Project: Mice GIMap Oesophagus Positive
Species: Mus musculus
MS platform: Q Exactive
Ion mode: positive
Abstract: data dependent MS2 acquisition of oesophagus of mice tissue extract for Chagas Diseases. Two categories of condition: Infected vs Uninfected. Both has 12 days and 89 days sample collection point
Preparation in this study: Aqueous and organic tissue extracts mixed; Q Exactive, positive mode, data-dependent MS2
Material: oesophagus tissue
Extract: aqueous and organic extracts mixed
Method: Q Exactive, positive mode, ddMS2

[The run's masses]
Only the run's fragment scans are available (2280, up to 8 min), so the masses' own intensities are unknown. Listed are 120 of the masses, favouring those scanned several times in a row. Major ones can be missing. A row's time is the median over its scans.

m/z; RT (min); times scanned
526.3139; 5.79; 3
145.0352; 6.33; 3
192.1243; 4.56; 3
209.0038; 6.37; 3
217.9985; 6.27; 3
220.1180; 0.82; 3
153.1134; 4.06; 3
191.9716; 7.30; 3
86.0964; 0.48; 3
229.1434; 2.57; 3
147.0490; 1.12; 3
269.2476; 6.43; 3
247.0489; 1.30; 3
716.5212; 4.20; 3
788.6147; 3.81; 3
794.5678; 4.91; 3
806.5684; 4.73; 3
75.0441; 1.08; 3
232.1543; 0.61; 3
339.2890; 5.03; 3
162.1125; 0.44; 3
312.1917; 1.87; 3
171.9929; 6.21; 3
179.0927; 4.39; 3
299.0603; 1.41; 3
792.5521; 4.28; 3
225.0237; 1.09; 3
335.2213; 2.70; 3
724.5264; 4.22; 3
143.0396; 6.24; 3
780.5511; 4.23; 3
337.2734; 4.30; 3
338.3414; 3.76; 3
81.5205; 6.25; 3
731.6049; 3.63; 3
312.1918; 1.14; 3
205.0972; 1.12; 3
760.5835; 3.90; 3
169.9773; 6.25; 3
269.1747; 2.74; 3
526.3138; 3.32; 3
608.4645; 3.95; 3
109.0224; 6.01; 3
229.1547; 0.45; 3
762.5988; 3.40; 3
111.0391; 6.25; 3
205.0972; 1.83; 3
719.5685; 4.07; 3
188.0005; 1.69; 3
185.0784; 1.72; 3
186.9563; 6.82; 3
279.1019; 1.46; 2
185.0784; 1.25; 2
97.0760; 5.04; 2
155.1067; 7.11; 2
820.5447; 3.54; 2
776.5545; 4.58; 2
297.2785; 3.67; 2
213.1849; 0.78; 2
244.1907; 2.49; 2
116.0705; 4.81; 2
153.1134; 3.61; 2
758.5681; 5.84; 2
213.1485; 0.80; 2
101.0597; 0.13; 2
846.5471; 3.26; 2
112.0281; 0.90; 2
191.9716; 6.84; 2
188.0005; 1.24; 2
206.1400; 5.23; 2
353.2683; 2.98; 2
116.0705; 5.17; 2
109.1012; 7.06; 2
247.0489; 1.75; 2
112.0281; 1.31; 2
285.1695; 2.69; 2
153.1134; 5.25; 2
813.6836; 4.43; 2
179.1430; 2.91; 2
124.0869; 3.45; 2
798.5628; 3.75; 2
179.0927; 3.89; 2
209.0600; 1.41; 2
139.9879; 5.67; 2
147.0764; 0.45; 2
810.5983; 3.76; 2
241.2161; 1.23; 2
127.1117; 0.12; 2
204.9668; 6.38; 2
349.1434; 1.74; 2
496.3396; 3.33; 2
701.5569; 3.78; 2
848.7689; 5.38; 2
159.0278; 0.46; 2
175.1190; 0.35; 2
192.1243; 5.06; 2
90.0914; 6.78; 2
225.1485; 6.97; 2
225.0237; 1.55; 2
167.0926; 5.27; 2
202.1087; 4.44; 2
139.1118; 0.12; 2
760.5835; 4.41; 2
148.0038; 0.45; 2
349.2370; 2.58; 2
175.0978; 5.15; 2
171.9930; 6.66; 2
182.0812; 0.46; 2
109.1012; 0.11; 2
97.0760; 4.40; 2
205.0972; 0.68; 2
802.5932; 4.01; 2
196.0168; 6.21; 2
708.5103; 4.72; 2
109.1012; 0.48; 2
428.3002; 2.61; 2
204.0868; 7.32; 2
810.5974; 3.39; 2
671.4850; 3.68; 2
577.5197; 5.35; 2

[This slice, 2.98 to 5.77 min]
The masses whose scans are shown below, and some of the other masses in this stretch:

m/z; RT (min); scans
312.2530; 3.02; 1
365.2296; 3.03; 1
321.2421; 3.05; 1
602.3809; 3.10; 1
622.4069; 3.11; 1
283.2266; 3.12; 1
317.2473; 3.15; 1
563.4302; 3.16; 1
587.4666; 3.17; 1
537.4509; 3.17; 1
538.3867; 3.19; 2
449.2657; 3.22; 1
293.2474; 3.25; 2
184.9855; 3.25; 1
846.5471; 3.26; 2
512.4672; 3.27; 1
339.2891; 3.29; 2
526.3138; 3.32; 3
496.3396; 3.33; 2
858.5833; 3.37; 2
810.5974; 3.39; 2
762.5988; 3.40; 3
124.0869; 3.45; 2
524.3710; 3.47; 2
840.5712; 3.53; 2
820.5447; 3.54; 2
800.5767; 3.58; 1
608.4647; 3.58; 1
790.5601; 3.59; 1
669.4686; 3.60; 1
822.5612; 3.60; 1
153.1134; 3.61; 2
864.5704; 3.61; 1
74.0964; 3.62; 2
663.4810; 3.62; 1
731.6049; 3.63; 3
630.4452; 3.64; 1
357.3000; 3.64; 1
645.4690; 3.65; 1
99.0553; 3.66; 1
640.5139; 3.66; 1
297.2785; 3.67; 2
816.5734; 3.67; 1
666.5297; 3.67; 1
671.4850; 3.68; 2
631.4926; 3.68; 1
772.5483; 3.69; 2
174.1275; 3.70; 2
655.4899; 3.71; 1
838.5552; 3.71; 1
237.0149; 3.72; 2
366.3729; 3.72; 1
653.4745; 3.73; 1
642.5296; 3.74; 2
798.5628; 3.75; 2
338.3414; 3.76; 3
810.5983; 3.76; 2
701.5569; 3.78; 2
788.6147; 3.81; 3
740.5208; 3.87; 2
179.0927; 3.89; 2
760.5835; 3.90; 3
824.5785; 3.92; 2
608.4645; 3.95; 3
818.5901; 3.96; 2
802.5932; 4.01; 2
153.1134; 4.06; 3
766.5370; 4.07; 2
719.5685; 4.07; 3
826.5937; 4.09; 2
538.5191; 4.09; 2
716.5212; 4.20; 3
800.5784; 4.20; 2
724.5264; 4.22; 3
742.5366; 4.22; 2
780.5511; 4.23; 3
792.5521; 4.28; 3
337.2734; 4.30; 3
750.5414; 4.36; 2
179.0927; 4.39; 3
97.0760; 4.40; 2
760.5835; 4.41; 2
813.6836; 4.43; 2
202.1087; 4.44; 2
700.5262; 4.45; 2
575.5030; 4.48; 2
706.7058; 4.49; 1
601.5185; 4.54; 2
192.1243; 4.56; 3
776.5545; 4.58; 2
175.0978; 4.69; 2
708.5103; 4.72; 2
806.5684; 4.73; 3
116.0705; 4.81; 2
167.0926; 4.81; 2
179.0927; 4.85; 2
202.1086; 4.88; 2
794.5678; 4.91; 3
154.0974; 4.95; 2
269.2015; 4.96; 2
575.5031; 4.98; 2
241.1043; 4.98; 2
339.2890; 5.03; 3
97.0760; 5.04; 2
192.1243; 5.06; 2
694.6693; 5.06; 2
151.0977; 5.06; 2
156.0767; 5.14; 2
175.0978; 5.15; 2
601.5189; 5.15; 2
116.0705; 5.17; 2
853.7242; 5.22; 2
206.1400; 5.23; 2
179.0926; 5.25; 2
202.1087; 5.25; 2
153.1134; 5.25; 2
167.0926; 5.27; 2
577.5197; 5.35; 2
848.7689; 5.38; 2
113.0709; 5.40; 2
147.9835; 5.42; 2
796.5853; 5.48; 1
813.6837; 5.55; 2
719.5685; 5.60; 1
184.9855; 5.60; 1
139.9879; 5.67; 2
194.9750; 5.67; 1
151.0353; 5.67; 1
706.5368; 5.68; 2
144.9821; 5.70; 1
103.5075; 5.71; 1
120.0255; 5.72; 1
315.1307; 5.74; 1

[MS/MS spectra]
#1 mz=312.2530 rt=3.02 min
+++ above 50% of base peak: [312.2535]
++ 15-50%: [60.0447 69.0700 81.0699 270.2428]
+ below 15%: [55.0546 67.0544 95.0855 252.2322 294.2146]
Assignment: Tentative composition C18H34NO3+. Estimated probability 0.54.
Assigned peaks: 55.0546 C4H7+; 60.0447 C2H6NO+; 67.0544 C5H7+; 69.0700 C5H9+; 81.0699 C6H9+; 95.0855 C7H11+; 252.2322 C16H30NO+ loss of C2H4O2; 270.2428 C16H32NO2+ loss of C2H2O; 312.2535 precursor

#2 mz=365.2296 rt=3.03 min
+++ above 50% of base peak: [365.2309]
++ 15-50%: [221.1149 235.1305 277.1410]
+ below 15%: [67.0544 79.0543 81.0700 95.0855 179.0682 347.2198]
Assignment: Likely formula C19H34O5 ([M+Na]+, ion C19H34NaO5+). Estimated probability 0.98.
Assigned peaks: 67.0544 C5H7+; 79.0543 C6H7+; 81.0700 C6H9+; 95.0855 C7H11+; 179.0682 C8H12NaO3+; 221.1149 C11H18NaO3+; 235.1305 C12H20NaO3+; 277.1410 C14H22NaO4+ loss of C5H12O; 347.2198 C19H32NaO4+ loss of H2O; 365.2309 precursor

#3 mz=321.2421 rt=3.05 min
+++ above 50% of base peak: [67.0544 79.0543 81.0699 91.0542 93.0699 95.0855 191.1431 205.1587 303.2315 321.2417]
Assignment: Composition C20H33O3+; not identified further. Estimated probability 1.00.
Assigned peaks: 67.0544 C5H7+; 79.0543 C6H7+; 81.0699 C6H9+; 91.0542 C7H7+; 93.0699 C7H9+; 95.0855 C7H11+; 191.1431 C13H19O+; 205.1587 C14H21O+; 303.2315 C20H31O2+ loss of H2O; 321.2417 precursor

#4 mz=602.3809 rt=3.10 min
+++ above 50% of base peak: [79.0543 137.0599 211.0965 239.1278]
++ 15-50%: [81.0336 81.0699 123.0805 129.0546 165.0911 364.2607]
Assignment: Tentative composition C31H57NO8P+. This ion alone may not settle the call. Estimated probability 0.67.
Assigned peaks: 79.0543 C6H7+; 81.0336 C5H5O+; 81.0699 C6H9+; 123.0805 C8H11O+; 129.0546 C6H9O3+; 137.0599 C8H9O2+; 165.0911 C10H13O2+; 211.0965 C11H15O4+; 239.1278 C13H19O4+; 364.2607 C18H39NO4P+

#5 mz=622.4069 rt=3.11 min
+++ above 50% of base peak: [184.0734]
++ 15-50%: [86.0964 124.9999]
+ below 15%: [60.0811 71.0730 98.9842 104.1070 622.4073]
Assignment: Likely formula C31H61NO9P ([M]+, ion C31H61NO9P+). Estimated probability 0.96.
Assigned peaks: 60.0811 C3H10N+; 86.0964 C5H12N+; 124.9999 C2H6O4P+; 184.0734 C5H15NO4P+; 622.4073 precursor

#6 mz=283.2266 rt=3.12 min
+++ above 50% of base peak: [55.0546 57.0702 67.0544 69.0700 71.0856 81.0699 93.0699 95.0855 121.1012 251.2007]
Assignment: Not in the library, but it fragments like FA 14:1 offset by +56.0262 = +C3H4O. Likely C17H30O3, observed as [M+H]+. The link is tentative.
Assigned peaks: 55.0546 C4H7+; 57.0702 C4H9+; 67.0544 C5H7+; 69.0700 C5H9+; 71.0856 C5H11+; 81.0699 C6H9+; 93.0699 C7H9+; 95.0855 C7H11+; 121.1012 C9H13+

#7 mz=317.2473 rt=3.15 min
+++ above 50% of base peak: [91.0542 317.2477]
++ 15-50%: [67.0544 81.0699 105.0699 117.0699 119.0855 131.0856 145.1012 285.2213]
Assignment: Composition C21H33O2+; not identified further. Estimated probability 1.00.
Assigned peaks: 67.0544 C5H7+; 81.0699 C6H9+; 91.0542 C7H7+; 105.0699 C8H9+; 117.0699 C9H9+; 119.0855 C9H11+; 131.0856 C10H11+; 145.1012 C11H13+; 285.2213 C20H29O+ loss of CH4O; 317.2477 precursor

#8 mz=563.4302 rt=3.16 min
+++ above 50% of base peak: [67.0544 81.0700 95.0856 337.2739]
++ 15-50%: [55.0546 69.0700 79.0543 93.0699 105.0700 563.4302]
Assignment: Precursor ion composition C34H59O6+; no structure assigned.
Assigned peaks: 55.0546 C4H7+; 67.0544 C5H7+; 69.0700 C5H9+; 79.0543 C6H7+; 81.0700 C6H9+; 93.0699 C7H9+; 95.0856 C7H11+; 105.0700 C8H9+; 337.2739 C21H37O3+; 563.4302 precursor

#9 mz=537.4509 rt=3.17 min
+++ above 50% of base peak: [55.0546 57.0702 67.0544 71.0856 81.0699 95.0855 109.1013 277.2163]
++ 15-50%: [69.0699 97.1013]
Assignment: The ion is best explained as C33H61O5+.
Assigned peaks: 55.0546 C4H7+; 57.0702 C4H9+; 67.0544 C5H7+; 69.0699 C5H9+; 71.0856 C5H11+; 81.0699 C6H9+; 95.0855 C7H11+; 97.1013 C7H13+; 109.1013 C8H13+; 277.2163 C18H29O2+

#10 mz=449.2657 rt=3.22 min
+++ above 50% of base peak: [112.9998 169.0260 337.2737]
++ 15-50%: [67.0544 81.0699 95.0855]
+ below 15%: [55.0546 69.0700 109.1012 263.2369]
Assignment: Likely formula C22H41O7P ([M+H]+, ion C22H42O7P+). Estimated probability 0.94. Likely class: Glycerophospholipids.
Assigned peaks: 55.0546 C4H7+; 67.0544 C5H7+; 69.0700 C5H9+; 81.0699 C6H9+; 95.0855 C7H11+; 109.1012 C8H13+; 112.9998 CH6O4P+; 169.0260 C4H10O5P+; 263.2369 C18H31O+; 337.2737 C21H37O3+
Possible structures for C22H41O7P [M+H]+ (probability): 0.44 CCCCCC=CCC=CCCCCCCCC(=O)OCC(O)COP(=O)(O)OC; 0.05 CCCCCC=CCC=CCCCCCCCC(=O)OC(CO)COP(=O)(O)OC (in silico); 0.51 not listed

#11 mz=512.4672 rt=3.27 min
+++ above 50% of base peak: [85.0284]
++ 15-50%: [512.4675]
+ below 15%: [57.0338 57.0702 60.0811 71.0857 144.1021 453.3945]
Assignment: Level 3: CAR 24:0 | C31H61NO4 | [M+H]+.
Assigned peaks: 60.0811 C3H10N+; 85.0284 C4H5O2+; 512.4675 precursor

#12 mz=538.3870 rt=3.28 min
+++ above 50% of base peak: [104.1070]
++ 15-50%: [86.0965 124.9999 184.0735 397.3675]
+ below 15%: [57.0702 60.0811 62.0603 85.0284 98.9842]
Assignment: Composition C27H57NO7P+; not identified further. Estimated probability 1.00.
Assigned peaks: 57.0702 C4H9+; 60.0811 C3H10N+; 62.0603 C2H8NO+; 85.0284 C4H5O2+; 86.0965 C5H12N+; 98.9842 H4O4P+; 104.1070 C5H14NO+; 124.9999 C2H6O4P+; 184.0735 C5H15NO4P+; 397.3675 C25H49O3+

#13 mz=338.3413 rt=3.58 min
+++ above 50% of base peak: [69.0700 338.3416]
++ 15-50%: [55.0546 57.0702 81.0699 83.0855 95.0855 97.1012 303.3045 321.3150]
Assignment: Likely formula C22H43NO ([M+H]+, ion C22H44NO+). Estimated probability 0.93. Likely class: Fatty Acyls.
Assigned peaks: 55.0546 C4H7+; 57.0702 C4H9+; 69.0700 C5H9+; 81.0699 C6H9+; 83.0855 C6H11+; 95.0855 C7H11+; 97.1012 C7H13+; 303.3045 C22H39+ loss of H2O + NH3; 321.3150 C22H41O+ loss of NH3; 338.3416 precursor

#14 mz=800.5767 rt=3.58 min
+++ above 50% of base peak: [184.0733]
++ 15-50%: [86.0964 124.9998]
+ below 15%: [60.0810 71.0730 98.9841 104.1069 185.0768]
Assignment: Tentative composition C44H83NO9P+. Estimated probability 0.88. Likely class: Glycerophospholipids.
Assigned peaks: 60.0810 C3H10N+; 86.0964 C5H12N+; 98.9841 H4O4P+; 124.9998 C2H6O4P+; 184.0733 C5H15NO4P+

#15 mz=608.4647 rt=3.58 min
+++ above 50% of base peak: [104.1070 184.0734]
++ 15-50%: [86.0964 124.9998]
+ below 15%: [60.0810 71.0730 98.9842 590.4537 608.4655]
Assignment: Fragments are those of a lysophosphatidylcholine. Mass fits LPC 24:0, C32H66NO7P, as [M+H]+.
Assigned peaks: 60.0810 C3H10N+; 86.0964 C5H12N+; 98.9842 H4O4P+; 104.1070 C5H14NO+; 124.9998 C2H6O4P+; 184.0734 C5H15NO4P+; 608.4655 precursor

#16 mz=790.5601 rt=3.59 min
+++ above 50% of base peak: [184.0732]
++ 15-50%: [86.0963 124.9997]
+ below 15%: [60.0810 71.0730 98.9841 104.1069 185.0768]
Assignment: Tentatively the lipid PC 34:2;O2 (C42H80NO10P, [M+H]+). Estimated probability 0.64.
Assigned peaks: 60.0810 C3H10N+; 86.0963 C5H12N+; 124.9997 C2H6O4P+; 184.0732 C5H15NO4P+

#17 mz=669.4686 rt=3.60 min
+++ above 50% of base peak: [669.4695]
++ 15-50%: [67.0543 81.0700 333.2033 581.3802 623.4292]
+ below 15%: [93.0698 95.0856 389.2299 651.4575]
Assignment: Tentative composition C39H66NaO7+.
Assigned peaks: 67.0543 C5H7+; 81.0700 C6H9+; 93.0698 C7H9+; 95.0856 C7H11+; 333.2033 C18H30NaO4+; 389.2299 C21H34NaO5+; 581.3802 C34H54NaO6+ loss of C5H12O; 623.4292 C37H60NaO6+ loss of C2H6O; 651.4575 C39H64NaO6+ loss of H2O; 669.4695 precursor

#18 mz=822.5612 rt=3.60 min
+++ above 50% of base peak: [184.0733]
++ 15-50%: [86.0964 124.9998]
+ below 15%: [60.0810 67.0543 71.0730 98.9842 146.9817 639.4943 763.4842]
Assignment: Tentative composition C44H82NNaO9P+. Estimated probability 0.87. Likely class: Glycerophospholipids. This ion alone may not settle the call.
Assigned peaks: 60.0810 C3H10N+; 67.0543 C5H7+; 86.0964 C5H12N+; 146.9817 C2H5NaO4P+

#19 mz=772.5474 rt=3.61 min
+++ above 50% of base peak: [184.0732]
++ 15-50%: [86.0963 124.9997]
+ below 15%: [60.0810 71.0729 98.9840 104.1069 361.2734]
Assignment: Likely the lipid PC 34:3;O (C42H78NO9P, [M+H]+). Estimated probability 0.87.
Assigned peaks: 60.0810 C3H10N+; 86.0963 C5H12N+; 98.9840 H4O4P+; 124.9997 C2H6O4P+; 184.0732 C5H15NO4P+

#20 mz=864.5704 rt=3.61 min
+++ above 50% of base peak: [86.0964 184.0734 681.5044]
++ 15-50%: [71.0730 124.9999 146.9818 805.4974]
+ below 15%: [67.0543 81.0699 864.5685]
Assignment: Tentative composition C46H84NNaO10P+. Estimated probability 0.54.
Assigned peaks: 67.0543 C5H7+; 81.0699 C6H9+; 86.0964 C5H12N+; 146.9818 C2H5NaO4P+; 805.4974 C43H75NaO10P+ loss of C3H9N; 864.5685 precursor

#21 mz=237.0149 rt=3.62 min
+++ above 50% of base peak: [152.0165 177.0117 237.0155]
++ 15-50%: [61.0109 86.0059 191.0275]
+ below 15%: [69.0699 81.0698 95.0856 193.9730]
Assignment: Tentatively 2-(4,5-dihydro-1,3-thiazol-2-yl)-1,3-benzothiazol-6-ol, Oc1ccc2nc(C3=NCCS3)sc2c1 (C10H8N2OS2, [M+H]+). Estimated probability 0.52. Likely class: Benzothiazoles.
Assigned peaks: 61.0109 C2H5S+; 86.0059 C3H4NS+; 152.0165 C7H6NOS+ loss of C3H3NS; 177.0117 C8H5N2OS+ loss of C2H4S; 191.0275 C9H7N2OS+ loss of CH2S; 237.0155 precursor
Possible structures for C10H8N2OS2 [M+H]+ (probability): 0.52 2-(4,5-dihydro-1,3-thiazol-2-yl)-1,3-benzothiazol-6-ol, Oc1ccc2nc(C3=NCCS3)sc2c1; 0.04 2-(4,5-dihydro-1,3-thiazol-2-yl)-1,2-benzothiazol-3-one, O=c1c2ccccc2sn1C1=NCCS1; 0.04 2-(4,5-dihydro-1,3-thiazol-2-yl)-1,3-benzothiazol-4-ol, Oc1cccc2sc(C3=NCCS3)nc12; 0.40 not listed

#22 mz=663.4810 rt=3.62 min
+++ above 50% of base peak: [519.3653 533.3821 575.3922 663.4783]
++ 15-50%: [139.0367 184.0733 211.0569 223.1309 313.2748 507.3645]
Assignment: Likely formula C37H68O8 ([M+Na]+, ion C37H68NaO8+). Estimated probability 0.89.
Assigned peaks: 139.0367 C5H8NaO3+; 211.0569 C8H12NaO5+; 223.1309 C11H20NaO3+; 507.3645 C28H52NaO6+; 519.3653 C29H52NaO6+; 533.3821 C30H54NaO6+; 575.3922 C32H56NaO7+ loss of C5H12O; 663.4783 precursor

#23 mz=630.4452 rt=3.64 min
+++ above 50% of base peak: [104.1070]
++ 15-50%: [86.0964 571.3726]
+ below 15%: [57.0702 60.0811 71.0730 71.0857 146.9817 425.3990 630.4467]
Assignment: Elutes with scan 15, and the two masses fit one molecule, C32H66NO7P, as [M+H]+ there and [M+Na]+ here. Tentatively the lipid LPC 24:0 (C32H66NO7P, [M+Na]+). Estimated probability 0.53.
Assigned peaks: 57.0702 C4H9+; 60.0811 C3H10N+; 86.0964 C5H12N+; 104.1070 C5H14NO+; 146.9817 C2H5NaO4P+; 571.3726 C29H57NaO7P+ loss of C3H9N; 630.4467 precursor

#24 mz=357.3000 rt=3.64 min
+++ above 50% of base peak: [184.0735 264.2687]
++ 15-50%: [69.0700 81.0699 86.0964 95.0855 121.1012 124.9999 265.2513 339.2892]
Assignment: Losses from the precursor: H2O to 339.2892. Small ions: 121.1012 C9H13+, 95.0855 C7H11+, 86.0964 C5H12N+, 81.0699 C6H9+, 69.0700 C5H9+. No confident formula. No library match.

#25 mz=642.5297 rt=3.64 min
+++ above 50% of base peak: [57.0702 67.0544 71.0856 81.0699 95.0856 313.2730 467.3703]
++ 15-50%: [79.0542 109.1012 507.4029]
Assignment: Likely formula C37H68O7 ([M+NH4]+, ion C37H72NO7+). This scan alone may not settle the call. Estimated probability 0.76.
Assigned peaks: 57.0702 C4H9+; 67.0544 C5H7+; 71.0856 C5H11+; 79.0542 C6H7+; 81.0699 C6H9+; 95.0856 C7H11+; 109.1012 C8H13+; 313.2730 C19H37O3+

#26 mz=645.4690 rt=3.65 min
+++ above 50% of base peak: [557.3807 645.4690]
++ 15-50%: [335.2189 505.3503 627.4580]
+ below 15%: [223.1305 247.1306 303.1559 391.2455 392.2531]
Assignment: Tentative composition C37H66NaO7+.
Assigned peaks: 223.1305 C11H20NaO3+; 247.1306 C13H20NaO3+; 303.1559 C16H24NaO4+; 335.2189 C18H32NaO4+; 391.2455 C21H36NaO5+; 505.3503 C28H50NaO6+; 557.3807 C32H54NaO6+ loss of C5H12O; 627.4580 C37H64NaO6+ loss of H2O; 645.4690 precursor

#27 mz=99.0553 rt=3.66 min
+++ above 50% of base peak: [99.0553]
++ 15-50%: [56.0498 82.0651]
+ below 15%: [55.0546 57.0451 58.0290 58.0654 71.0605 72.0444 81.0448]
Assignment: Composition C4H7N2O+; not identified further. Estimated probability 1.00.
Assigned peaks: 56.0498 C3H6N+ loss of HNCO; 57.0451 C2H5N2+ loss of C2H2O; 58.0290 C2H4NO+ loss of C2H3N; 71.0605 C3H7N2+ loss of CO; 72.0444 C3H6NO+ loss of HCN; 81.0448 C4H5N2+ loss of H2O; 99.0553 precursor

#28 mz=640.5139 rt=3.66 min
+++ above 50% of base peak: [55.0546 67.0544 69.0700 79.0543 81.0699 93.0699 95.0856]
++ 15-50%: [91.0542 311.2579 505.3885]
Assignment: Likely formula C37H66O7 ([M+NH4]+, ion C37H70NO7+). This ion alone may not settle the call. Estimated probability 0.79.
Assigned peaks: 55.0546 C4H7+; 67.0544 C5H7+; 69.0700 C5H9+; 79.0543 C6H7+; 81.0699 C6H9+; 91.0542 C7H7+; 93.0699 C7H9+; 95.0856 C7H11+; 311.2579 C19H35O3+

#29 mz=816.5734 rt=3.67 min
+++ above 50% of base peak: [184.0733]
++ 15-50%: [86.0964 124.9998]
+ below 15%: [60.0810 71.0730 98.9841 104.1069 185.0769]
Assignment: Tentative composition C44H83NO10P+. Estimated probability 0.81. Likely class: Glycerophospholipids.
Assigned peaks: 60.0810 C3H10N+; 86.0964 C5H12N+; 98.9841 H4O4P+; 124.9998 C2H6O4P+; 184.0733 C5H15NO4P+

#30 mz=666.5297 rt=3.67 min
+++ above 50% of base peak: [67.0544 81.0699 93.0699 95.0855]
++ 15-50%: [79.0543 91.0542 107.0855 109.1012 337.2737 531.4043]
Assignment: Likely formula C39H68O7 ([M+NH4]+, ion C39H72NO7+). This ion alone may not settle the call. Estimated probability 0.77.
Assigned peaks: 67.0544 C5H7+; 79.0543 C6H7+; 81.0699 C6H9+; 91.0542 C7H7+; 93.0699 C7H9+; 95.0855 C7H11+; 107.0855 C8H11+; 109.1012 C8H13+; 337.2737 C21H37O3+

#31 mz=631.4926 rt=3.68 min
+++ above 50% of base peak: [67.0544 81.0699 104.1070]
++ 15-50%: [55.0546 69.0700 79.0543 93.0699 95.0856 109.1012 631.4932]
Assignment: Small ions: 109.1012 C8H13+, 104.1070 C5H14NO+, 95.0856 C7H11+, 93.0699 C7H9+, 81.0699 C6H9+, 79.0543 C6H7+, 69.0700 C5H9+, 67.0544 C5H7+, 55.0546 C4H7+. No confident formula. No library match.

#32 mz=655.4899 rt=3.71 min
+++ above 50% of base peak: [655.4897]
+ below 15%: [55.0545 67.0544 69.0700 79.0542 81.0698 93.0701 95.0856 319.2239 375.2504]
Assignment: Tentative composition C39H68NaO6+.
Assigned peaks: 55.0545 C4H7+; 67.0544 C5H7+; 69.0700 C5H9+; 79.0542 C6H7+; 81.0698 C6H9+; 93.0701 C7H9+; 95.0856 C7H11+; 319.2239 C18H32NaO3+; 375.2504 C21H36NaO4+; 655.4897 precursor

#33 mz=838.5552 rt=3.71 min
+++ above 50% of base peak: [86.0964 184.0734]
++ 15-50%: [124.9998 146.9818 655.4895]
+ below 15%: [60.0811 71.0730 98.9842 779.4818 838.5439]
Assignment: Tentative composition C44H82NNaO10P+. This ion alone may not settle the call. Estimated probability 0.59.
Assigned peaks: 60.0811 C3H10N+; 86.0964 C5H12N+; 146.9818 C2H5NaO4P+; 779.4818 C41H73NaO10P+ loss of C3H9N

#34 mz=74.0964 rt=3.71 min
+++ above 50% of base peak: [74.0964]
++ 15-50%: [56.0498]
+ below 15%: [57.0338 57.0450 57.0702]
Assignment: Tentative composition C4H12N+. Possibly formed in the source.

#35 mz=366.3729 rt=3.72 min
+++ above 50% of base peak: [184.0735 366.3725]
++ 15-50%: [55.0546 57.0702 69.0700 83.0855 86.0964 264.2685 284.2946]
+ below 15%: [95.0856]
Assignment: Small ions: 95.0856 C7H11+, 86.0964 C5H12N+, 83.0855 C6H11+, 69.0700 C5H9+, 57.0702 C4H9+, 55.0546 C4H7+. No confident formula. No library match.

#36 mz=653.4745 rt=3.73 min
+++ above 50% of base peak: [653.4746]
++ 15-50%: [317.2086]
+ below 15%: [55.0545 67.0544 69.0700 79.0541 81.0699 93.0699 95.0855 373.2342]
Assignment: Tentative composition C39H66NaO6+.
Assigned peaks: 55.0545 C4H7+; 67.0544 C5H7+; 69.0700 C5H9+; 79.0541 C6H7+; 81.0699 C6H9+; 93.0699 C7H9+; 95.0855 C7H11+; 317.2086 C18H30NaO3+; 373.2342 C21H34NaO4+; 653.4746 precursor

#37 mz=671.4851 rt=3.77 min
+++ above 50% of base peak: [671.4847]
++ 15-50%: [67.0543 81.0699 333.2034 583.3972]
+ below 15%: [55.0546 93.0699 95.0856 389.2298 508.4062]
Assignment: Appears at about the same time as scan 30, and the two masses fit one molecule, C39H68O7, as [M+NH4]+ there and [M+Na]+ here. That would make the ion C39H68NaO7+.
Assigned peaks: 55.0546 C4H7+; 67.0543 C5H7+; 81.0699 C6H9+; 93.0699 C7H9+; 95.0856 C7H11+; 333.2034 C18H30NaO4+; 389.2298 C21H34NaO5+; 583.3972 C34H56NaO6+ loss of C5H12O; 671.4847 precursor

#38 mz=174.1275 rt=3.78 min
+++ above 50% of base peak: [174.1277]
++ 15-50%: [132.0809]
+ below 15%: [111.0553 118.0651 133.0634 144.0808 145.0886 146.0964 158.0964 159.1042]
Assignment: [M+H]+ of C12H15N, probably 2,2,4-Trimethyl-1,2-dihydroquinoline, CC1=CC(C)(C)Nc2ccccc21. Estimated probability 0.85. Likely class: Quinolines and derivatives.
Assigned peaks: 118.0651 C8H8N+ loss of C4H8; 132.0809 C9H10N+ loss of C3H6; 144.0808 C10H10N+ loss of C2H6; 145.0886 C10H11N+•; 146.0964 C10H12N+ loss of C2H4; 158.0964 C11H12N+ loss of CH4; 159.1042 C11H13N+•; 174.1277 precursor
Possible structures for C12H15N [M+H]+ (probability): 0.85 2,2,4-Trimethyl-1,2-dihydroquinoline, CC1=CC(C)(C)Nc2ccccc21; 0.15 not listed

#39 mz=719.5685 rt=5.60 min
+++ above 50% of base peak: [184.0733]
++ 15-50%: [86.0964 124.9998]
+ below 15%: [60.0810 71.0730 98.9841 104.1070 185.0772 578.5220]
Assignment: Likely formula C39H79N2O7P ([M+H]+, ion C39H80N2O7P+). Estimated probability 0.87.
Assigned peaks: 60.0810 C3H10N+; 86.0964 C5H12N+; 124.9998 C2H6O4P+; 184.0733 C5H15NO4P+

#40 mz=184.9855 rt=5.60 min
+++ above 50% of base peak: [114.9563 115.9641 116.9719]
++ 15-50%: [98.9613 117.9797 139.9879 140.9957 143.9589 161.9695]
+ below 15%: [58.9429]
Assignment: Reads as inorganic or metal-containing ion. Estimated probability 0.80.

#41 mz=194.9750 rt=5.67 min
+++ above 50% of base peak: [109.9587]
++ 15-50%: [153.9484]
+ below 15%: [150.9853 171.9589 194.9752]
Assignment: Reads as inorganic or metal-containing ion. Estimated probability 0.80.

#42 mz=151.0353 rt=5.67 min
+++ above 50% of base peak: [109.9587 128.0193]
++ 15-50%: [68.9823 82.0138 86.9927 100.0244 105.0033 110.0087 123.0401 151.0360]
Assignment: Reads as magnesium adduct ion (MgC5H7N2O2+). This scan alone may not settle the call. Estimated probability 0.78.

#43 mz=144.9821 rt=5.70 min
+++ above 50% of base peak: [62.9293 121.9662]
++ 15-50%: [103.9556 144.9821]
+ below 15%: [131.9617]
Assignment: Reads as inorganic or metal-containing ion. Estimated probability 0.80.

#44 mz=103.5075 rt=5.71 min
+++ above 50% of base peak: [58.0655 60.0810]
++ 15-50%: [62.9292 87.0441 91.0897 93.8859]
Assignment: No confident formula. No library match.

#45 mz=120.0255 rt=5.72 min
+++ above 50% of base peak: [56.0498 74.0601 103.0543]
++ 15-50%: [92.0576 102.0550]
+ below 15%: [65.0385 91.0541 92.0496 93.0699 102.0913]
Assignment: No confident formula. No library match.

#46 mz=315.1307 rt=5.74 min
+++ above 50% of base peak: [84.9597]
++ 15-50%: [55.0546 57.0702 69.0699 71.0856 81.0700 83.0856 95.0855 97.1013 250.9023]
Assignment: Small ions: 97.1013 C7H13+, 95.0855 C7H11+, 83.0856 C6H11+, 81.0700 C6H9+, 71.0856 C5H11+, 69.0699 C5H9+, 57.0702 C4H9+, 55.0546 C4H7+. No confident formula. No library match.

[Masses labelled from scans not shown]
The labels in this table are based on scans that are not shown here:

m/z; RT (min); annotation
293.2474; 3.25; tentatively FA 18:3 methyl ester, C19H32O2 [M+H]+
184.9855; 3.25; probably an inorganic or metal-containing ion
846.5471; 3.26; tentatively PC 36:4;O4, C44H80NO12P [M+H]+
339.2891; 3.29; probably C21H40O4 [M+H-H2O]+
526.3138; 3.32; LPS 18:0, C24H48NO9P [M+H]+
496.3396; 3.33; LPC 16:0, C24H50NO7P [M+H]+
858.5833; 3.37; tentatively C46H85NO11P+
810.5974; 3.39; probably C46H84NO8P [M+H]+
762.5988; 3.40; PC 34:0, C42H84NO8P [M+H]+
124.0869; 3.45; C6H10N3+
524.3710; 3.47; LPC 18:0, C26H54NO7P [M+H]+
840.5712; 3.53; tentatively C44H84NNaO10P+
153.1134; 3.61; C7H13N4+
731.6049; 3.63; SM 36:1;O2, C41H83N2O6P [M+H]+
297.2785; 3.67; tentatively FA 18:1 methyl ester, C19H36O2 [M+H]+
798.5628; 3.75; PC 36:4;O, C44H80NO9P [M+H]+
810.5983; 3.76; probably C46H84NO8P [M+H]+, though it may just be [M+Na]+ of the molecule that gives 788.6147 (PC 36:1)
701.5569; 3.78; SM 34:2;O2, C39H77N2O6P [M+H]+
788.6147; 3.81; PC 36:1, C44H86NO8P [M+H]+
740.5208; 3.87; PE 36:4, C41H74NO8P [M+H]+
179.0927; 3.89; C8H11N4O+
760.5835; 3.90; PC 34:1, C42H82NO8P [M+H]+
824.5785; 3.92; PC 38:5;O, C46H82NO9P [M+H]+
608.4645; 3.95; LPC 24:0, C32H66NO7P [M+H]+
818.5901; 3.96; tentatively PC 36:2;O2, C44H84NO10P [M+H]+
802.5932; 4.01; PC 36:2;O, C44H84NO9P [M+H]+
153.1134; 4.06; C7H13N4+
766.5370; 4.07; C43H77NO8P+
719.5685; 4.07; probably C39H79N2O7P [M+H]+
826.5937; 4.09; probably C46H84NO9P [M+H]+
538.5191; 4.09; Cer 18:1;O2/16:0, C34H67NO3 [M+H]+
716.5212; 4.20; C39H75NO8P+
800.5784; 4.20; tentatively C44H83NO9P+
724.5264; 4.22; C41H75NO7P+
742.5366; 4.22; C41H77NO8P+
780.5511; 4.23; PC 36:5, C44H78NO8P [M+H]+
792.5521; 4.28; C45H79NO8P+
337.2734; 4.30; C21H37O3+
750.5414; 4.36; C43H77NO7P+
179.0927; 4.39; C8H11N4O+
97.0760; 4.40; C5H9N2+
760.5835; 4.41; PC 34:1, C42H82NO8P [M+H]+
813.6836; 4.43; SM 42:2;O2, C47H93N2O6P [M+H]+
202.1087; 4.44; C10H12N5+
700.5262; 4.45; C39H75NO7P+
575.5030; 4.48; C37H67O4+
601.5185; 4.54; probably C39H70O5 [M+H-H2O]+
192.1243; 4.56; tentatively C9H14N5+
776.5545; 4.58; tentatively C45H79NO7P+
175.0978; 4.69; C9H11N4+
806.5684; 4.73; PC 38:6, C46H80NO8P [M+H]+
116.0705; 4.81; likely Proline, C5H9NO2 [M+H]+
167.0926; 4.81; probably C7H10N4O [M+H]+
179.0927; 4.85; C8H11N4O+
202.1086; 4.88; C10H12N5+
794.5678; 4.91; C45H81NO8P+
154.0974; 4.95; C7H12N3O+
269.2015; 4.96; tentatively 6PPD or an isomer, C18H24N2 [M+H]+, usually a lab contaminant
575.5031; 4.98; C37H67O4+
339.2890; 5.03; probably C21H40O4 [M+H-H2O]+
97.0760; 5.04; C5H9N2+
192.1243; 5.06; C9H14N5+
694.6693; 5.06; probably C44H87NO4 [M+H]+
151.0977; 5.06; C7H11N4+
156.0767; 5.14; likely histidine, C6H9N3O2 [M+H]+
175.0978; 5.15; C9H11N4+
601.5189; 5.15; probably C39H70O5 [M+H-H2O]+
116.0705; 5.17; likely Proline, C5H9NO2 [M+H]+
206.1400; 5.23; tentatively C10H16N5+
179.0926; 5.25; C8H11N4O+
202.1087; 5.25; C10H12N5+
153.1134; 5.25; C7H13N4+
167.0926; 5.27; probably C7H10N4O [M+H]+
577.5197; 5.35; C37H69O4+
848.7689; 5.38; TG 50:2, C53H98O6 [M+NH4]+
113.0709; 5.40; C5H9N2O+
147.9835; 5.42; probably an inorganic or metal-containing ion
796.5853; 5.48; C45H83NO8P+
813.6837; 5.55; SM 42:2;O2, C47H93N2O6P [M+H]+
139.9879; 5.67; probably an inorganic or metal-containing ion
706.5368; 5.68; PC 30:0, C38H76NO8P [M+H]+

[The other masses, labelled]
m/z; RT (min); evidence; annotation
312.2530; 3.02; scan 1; tentatively C18H34NO3+
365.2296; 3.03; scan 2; probably C19H34O5 [M+Na]+
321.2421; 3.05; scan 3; C20H33O3+
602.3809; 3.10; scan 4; tentatively C31H57NO8P+
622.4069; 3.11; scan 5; probably C31H61NO9P [M]+
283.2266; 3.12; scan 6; probably C17H30O3 [M+H]+
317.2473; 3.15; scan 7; C21H33O2+
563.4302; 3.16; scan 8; C34H59O6+
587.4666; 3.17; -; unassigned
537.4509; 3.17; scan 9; C33H61O5+
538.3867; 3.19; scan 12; C27H57NO7P+
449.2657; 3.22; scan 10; probably C22H41O7P [M+H]+
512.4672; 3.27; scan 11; CAR 24:0, C31H61NO4 [M+H]+
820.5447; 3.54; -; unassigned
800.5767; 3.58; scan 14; tentatively C44H83NO9P+
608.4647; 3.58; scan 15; LPC 24:0, C32H66NO7P [M+H]+
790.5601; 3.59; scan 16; tentatively PC 34:2;O2, C42H80NO10P [M+H]+
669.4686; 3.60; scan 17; tentatively C39H66NaO7+
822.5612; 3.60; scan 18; tentatively C44H82NNaO9P+
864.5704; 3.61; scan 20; tentatively C46H84NNaO10P+
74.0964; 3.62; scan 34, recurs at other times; tentatively C4H12N+ (perhaps background, or a peak's tail)
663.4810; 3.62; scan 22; probably C37H68O8 [M+Na]+
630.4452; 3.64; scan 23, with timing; probably [M+Na]+ of the molecule that gives 608.4647 (LPC 24:0)
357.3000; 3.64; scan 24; unassigned
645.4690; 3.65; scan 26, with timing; probably [M+Na]+ of the molecule that gives 640.5139 (C37H66O7)
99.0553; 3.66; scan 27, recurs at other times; C4H7N2O+ (perhaps background, or a peak's tail)
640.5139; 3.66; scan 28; probably C37H66O7 [M+NH4]+
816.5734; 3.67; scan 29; tentatively C44H83NO10P+
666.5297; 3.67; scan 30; probably C39H68O7 [M+NH4]+
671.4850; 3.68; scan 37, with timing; probably [M+Na]+ of the molecule that gives 666.5297 (C39H68O7)
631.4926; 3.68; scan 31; unassigned
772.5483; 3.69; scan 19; likely PC 34:3;O, C42H78NO9P [M+H]+
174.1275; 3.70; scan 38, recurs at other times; likely 2,2,4-Trimethyl-1,2-dihydroquinoline, C12H15N [M+H]+, usually a lab contaminant (perhaps background, or a peak's tail)
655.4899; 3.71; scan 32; tentatively C39H68NaO6+
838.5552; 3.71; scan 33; tentatively C44H82NNaO10P+
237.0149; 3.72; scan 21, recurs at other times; tentatively 2-(4,5-dihydro-1,3-thiazol-2-yl)-1,3-benzothiazol-6-ol, C10H8N2OS2 [M+H]+ (perhaps background, or a peak's tail)
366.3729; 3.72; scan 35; unassigned
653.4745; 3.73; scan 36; tentatively C39H66NaO6+
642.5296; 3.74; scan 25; probably C37H68O7 [M+NH4]+
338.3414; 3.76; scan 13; probably C22H43NO [M+H]+
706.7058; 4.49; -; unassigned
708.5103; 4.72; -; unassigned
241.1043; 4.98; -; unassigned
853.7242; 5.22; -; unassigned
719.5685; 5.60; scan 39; probably C39H79N2O7P [M+H]+
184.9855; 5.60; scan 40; probably an inorganic or metal-containing ion
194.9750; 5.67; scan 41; probably an inorganic or metal-containing ion
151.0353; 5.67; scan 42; probably a magnesium adduct ion
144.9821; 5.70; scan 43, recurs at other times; probably an inorganic or metal-containing ion (perhaps background, or a peak's tail)
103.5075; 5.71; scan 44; unassigned
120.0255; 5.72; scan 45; unassigned
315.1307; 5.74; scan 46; unassigned

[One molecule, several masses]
- At 3.58 min, 2 masses probably come from one molecule, LPC 24:0 (C32H66NO7P): 608.4647 [M+H]+ and 630.4452 [M+Na]+.
- At 3.66 min, 2 masses probably come from one molecule, C37H66O7: 640.5139 [M+NH4]+ and 645.4690 [M+Na]+.
- At 3.67 min, 2 masses probably come from one molecule, C39H68O7: 666.5297 [M+NH4]+ and 671.4850 [M+Na]+.